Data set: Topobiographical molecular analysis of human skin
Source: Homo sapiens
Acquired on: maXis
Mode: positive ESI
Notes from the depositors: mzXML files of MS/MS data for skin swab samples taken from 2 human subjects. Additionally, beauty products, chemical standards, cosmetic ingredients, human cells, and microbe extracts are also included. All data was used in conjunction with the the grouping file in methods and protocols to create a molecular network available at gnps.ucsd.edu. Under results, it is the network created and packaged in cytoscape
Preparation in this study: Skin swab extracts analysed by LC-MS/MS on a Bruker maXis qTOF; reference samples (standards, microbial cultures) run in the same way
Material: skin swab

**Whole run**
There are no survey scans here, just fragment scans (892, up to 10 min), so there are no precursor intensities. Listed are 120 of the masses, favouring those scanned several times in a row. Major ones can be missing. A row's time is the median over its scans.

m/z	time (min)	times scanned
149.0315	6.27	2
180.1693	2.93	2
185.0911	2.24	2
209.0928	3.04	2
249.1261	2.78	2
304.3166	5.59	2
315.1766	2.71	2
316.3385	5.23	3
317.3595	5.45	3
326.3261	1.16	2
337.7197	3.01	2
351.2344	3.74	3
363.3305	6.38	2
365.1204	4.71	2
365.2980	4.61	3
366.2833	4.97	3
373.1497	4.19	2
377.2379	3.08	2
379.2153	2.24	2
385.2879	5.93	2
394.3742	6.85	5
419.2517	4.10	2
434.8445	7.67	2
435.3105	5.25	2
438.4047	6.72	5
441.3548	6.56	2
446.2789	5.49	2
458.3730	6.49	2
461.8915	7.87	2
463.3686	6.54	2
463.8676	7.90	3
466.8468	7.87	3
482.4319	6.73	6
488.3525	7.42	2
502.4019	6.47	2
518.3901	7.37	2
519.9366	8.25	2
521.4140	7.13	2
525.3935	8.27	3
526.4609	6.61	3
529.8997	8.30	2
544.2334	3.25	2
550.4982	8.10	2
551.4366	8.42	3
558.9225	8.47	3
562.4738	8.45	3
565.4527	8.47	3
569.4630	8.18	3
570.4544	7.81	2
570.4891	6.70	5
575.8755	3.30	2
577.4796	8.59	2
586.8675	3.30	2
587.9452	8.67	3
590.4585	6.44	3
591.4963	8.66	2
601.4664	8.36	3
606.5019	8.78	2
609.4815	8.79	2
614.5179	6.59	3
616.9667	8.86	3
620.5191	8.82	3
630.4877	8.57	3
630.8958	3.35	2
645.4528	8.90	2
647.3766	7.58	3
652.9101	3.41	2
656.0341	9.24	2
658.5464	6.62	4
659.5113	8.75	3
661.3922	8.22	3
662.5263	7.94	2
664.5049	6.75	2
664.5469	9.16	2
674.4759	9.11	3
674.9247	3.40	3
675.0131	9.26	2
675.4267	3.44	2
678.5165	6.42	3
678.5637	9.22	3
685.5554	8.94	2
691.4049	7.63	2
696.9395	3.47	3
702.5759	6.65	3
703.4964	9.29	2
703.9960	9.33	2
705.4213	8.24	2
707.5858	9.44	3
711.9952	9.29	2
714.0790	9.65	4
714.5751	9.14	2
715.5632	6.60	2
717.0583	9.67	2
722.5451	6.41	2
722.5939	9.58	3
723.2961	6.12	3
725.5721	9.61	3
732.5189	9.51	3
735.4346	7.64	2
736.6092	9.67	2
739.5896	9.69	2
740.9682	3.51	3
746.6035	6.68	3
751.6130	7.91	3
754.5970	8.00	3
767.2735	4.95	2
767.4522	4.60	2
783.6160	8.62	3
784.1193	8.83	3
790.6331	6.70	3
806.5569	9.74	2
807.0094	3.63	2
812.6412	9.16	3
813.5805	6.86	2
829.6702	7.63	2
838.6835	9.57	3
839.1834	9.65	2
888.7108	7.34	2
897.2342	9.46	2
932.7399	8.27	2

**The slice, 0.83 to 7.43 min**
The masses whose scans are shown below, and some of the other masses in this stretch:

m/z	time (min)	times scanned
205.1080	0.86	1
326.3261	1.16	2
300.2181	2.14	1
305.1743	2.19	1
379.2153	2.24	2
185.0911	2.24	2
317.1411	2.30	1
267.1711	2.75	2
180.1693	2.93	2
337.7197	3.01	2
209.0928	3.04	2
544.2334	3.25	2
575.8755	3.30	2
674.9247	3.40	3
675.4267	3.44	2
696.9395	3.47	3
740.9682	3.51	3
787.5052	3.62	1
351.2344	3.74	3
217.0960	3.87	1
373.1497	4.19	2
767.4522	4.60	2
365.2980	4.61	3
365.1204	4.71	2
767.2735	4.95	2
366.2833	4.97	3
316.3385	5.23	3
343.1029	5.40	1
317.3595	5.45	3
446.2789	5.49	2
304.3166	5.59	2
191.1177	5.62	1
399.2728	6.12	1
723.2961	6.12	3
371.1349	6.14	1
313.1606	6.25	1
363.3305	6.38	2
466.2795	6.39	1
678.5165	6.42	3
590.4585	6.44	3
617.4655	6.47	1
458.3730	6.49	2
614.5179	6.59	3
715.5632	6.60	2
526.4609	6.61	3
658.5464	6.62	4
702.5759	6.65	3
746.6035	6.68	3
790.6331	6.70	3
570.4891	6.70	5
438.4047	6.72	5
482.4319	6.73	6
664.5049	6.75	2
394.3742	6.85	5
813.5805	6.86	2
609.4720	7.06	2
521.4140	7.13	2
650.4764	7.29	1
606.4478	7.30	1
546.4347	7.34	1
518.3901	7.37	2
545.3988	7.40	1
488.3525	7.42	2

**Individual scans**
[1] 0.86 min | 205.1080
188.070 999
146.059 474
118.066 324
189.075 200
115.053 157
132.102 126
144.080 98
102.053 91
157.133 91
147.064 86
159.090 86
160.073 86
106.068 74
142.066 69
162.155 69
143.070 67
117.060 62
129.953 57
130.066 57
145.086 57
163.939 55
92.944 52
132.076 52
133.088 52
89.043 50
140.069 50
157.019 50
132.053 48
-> Tentative composition C10H13N4O+. This ion alone may not settle the call.

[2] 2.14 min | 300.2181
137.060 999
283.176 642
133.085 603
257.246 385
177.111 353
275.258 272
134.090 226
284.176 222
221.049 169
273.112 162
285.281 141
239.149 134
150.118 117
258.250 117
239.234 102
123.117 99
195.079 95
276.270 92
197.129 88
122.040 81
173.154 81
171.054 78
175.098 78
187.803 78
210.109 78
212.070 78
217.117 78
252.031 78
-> Tentative composition C16H30NO4+.

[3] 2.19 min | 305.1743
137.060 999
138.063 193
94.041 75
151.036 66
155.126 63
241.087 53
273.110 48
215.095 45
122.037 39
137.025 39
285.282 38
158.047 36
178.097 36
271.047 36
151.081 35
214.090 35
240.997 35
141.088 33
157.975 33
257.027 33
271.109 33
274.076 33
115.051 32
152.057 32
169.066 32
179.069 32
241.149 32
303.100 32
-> Ion C18H25O4+, likely [M+H]+ of C18H24O4; structure open. (p = 0.83).
Assigned peaks:
- 137.060 C8H9O2+

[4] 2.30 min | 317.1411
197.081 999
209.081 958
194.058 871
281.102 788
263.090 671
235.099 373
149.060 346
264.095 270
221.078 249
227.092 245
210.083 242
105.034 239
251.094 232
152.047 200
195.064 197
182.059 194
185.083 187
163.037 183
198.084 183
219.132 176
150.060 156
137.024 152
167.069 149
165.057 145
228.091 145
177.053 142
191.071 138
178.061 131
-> Probably not a sample metabolite as such: calcium adduct ion, CaC15H26O3Na+. (p = 0.64)

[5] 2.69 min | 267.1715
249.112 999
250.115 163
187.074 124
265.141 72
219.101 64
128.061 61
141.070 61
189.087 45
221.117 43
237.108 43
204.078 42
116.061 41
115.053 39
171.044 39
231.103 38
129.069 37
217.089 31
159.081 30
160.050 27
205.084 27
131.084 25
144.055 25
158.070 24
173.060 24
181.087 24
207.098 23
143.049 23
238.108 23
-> Probably not a sample metabolite as such: calcium adduct ion, CaC13H27N2O+. (p = 0.50)

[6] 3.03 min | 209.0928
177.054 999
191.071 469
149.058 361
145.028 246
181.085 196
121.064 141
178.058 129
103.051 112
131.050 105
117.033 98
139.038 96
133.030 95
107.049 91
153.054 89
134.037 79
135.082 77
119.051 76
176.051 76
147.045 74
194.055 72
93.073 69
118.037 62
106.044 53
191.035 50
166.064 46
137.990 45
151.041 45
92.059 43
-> Tentative composition C10H13N2O3+. This scan alone may not settle the call.

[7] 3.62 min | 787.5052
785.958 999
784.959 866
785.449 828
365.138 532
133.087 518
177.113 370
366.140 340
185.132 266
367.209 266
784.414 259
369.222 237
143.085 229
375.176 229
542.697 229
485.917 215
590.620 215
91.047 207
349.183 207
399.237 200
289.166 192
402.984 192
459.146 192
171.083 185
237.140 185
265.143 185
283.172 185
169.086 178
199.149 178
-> Tentative composition C36H76NaO16+. This ion alone may not settle the call.

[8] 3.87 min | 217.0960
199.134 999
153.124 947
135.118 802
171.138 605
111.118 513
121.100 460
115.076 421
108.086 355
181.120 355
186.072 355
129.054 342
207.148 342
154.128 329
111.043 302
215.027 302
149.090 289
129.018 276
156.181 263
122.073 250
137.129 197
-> Tentative composition C10H14N2NaO2+. This ion alone may not settle the call.

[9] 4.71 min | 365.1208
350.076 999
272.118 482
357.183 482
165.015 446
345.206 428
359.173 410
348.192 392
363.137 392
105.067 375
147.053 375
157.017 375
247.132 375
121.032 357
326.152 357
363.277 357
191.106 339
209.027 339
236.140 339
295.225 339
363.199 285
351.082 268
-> Tentative composition C16H22NaO8+. This ion alone may not settle the call.

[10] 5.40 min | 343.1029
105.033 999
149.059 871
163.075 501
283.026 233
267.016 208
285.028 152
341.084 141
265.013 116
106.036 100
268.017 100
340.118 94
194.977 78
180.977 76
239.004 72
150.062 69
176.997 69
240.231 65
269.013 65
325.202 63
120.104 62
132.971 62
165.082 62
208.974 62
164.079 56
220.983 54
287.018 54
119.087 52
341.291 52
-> Probably not a sample metabolite as such: calcium adduct ion, CaC18H23O2S+. (p = 0.55)

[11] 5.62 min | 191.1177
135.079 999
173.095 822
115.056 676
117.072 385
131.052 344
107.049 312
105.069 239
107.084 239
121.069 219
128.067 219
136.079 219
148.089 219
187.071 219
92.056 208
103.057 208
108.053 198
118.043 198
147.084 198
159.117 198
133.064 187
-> Tentative composition C11H15N2O+. This scan alone may not settle the call.

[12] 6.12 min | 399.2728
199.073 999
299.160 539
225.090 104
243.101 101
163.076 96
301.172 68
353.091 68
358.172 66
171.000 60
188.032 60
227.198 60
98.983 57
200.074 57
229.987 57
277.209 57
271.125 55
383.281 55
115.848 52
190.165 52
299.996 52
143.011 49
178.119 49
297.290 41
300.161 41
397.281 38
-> Tentative composition C22H39O6+. This ion alone may not settle the call. (p = 0.53).
Assigned peaks:
- 227.198 C14H27O2+
- 199.073 C13H11O2+
- 163.076 C10H11O2+

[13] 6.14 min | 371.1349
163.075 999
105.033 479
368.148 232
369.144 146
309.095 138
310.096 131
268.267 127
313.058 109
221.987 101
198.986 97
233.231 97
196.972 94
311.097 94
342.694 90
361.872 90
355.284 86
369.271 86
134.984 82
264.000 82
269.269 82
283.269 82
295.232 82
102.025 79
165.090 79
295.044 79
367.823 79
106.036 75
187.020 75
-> Tentative composition C17H23O9+. (p = 0.58).
Assigned peaks:
- 309.095 C15H17O7+
- 165.090 C10H13O2+
- 163.075 C10H11O2+
- 105.033 C7H5O+

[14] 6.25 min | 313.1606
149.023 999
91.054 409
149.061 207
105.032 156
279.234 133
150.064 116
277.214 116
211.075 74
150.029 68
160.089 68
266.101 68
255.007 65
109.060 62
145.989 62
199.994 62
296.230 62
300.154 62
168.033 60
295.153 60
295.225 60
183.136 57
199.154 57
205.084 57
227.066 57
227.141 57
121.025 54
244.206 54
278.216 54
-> Tentative composition C14H26NaO6+. The call may need more than this one scan.

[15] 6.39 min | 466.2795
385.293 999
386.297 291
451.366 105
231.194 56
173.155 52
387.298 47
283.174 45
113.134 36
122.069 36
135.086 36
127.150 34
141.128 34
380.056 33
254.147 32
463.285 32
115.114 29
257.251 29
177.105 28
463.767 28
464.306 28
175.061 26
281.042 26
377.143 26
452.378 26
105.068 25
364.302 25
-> Tentative composition C25H40NO7+. This ion alone may not settle the call. Some main peaks are unassigned, so the spectrum may be mixed.

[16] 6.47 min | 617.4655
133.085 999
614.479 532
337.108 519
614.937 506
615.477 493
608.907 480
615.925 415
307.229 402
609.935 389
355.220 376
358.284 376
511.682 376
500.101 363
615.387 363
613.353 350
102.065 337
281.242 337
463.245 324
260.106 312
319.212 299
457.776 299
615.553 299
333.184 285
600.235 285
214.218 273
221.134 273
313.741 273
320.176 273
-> Tentative composition C36H64NaO6+. What was isolated is the M+2 isotope of that ion.

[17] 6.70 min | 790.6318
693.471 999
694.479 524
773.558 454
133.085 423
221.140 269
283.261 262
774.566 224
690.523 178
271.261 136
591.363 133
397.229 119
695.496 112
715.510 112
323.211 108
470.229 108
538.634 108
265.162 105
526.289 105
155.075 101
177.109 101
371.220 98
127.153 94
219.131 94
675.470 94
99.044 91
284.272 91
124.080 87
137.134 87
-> Tentative composition C44H89NO8P+.

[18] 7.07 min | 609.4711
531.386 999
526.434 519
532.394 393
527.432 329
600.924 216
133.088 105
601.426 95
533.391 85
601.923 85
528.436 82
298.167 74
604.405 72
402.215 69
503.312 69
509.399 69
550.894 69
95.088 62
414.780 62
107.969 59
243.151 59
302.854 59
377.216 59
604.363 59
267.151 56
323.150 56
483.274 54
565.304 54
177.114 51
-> Tentative composition C34H66NaO7+. This ion alone may not settle the call.

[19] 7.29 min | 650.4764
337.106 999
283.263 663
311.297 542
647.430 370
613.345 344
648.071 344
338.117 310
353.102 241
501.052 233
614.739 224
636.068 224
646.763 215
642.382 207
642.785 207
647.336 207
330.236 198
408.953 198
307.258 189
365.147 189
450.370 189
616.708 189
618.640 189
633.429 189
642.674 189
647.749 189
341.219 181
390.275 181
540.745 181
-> Tentative composition C32H69NNaO10+. This ion alone may not settle the call.

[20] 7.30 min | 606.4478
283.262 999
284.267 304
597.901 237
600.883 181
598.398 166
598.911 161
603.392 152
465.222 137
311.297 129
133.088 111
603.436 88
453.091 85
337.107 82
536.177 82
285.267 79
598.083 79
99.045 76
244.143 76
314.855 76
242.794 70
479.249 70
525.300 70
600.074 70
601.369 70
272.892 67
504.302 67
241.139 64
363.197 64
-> Tentative composition C30H65NNaO9+. This ion alone may not settle the call.

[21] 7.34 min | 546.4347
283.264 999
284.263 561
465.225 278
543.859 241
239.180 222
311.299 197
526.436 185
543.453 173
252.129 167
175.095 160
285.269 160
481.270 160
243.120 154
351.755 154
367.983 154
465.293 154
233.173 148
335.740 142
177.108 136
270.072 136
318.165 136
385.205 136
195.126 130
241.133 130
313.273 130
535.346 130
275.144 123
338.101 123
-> Tentative composition C30H60NO7+.

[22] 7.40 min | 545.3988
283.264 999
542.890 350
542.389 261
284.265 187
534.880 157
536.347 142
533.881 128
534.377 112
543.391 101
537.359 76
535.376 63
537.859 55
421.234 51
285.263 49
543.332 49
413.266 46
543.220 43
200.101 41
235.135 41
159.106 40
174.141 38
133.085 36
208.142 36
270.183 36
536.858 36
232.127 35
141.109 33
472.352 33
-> Tentative composition C28H58NaO8+. This ion alone may not settle the call.

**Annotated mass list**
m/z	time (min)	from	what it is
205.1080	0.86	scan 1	tentatively C10H13N4O+
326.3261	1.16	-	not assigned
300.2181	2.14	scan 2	tentatively C16H30NO4+
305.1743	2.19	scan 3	probably C18H24O4 [M+H]+
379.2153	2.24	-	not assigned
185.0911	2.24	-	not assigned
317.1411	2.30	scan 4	probably a calcium adduct ion
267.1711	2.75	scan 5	probably a calcium adduct ion
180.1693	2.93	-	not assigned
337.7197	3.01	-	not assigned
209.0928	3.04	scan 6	tentatively C10H13N2O3+
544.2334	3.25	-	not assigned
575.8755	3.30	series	probably a PEG-type polymer or detergent, in a series 44.026 Da apart in neutral mass
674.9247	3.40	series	probably a PEG-type polymer or detergent, in a series 44.026 Da apart in neutral mass
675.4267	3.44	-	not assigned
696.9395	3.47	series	probably a PEG-type polymer or detergent, in a series 44.026 Da apart in neutral mass
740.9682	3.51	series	probably a PEG-type polymer or detergent, in a series 44.026 Da apart in neutral mass
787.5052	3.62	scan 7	tentatively C36H76NaO16+
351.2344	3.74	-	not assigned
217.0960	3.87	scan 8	tentatively C10H14N2NaO2+
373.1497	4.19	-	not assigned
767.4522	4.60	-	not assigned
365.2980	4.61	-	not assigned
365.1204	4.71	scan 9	tentatively C16H22NaO8+
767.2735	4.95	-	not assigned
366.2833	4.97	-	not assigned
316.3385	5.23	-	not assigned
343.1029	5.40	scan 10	probably a calcium adduct ion
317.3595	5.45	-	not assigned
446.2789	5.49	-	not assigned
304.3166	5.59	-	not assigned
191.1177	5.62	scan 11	tentatively C11H15N2O+
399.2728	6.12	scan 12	tentatively C22H39O6+
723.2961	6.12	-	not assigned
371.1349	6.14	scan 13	tentatively C17H23O9+
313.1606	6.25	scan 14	tentatively C14H26NaO6+
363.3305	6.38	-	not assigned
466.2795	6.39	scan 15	tentatively C25H40NO7+ (the spectrum may be mixed)
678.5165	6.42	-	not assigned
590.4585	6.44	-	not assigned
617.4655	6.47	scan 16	perhaps an isotope peak of C36H64NaO6+, in a PEG-type series, so probably a contaminant
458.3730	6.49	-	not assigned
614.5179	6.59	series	probably a PEG-type polymer or detergent, in a series 44.026 Da apart in neutral mass
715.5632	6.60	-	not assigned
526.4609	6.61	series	probably a PEG-type polymer or detergent, in a series 44.026 Da apart in neutral mass
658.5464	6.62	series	probably a PEG-type polymer or detergent, in a series 44.026 Da apart in neutral mass
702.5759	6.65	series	probably a PEG-type polymer or detergent, in a series 44.026 Da apart in neutral mass
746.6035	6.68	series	probably a PEG-type polymer or detergent, in a series 44.026 Da apart in neutral mass
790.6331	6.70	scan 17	tentatively C44H89NO8P+, in a PEG-type series, so probably a contaminant
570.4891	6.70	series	probably a PEG-type polymer or detergent, in a series 44.026 Da apart in neutral mass
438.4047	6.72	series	probably a PEG-type polymer or detergent, in a series 44.026 Da apart in neutral mass
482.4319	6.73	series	probably a PEG-type polymer or detergent, in a series 44.026 Da apart in neutral mass
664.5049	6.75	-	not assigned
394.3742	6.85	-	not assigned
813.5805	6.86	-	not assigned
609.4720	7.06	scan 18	tentatively C34H66NaO7+, in a PEG-type series, so probably a contaminant
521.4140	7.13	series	probably a PEG-type polymer or detergent, in a series 44.026 Da apart in neutral mass
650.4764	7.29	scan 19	tentatively C32H69NNaO10+
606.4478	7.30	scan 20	tentatively C30H65NNaO9+
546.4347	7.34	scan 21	tentatively C30H60NO7+
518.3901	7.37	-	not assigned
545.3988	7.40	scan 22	tentatively C28H58NaO8+
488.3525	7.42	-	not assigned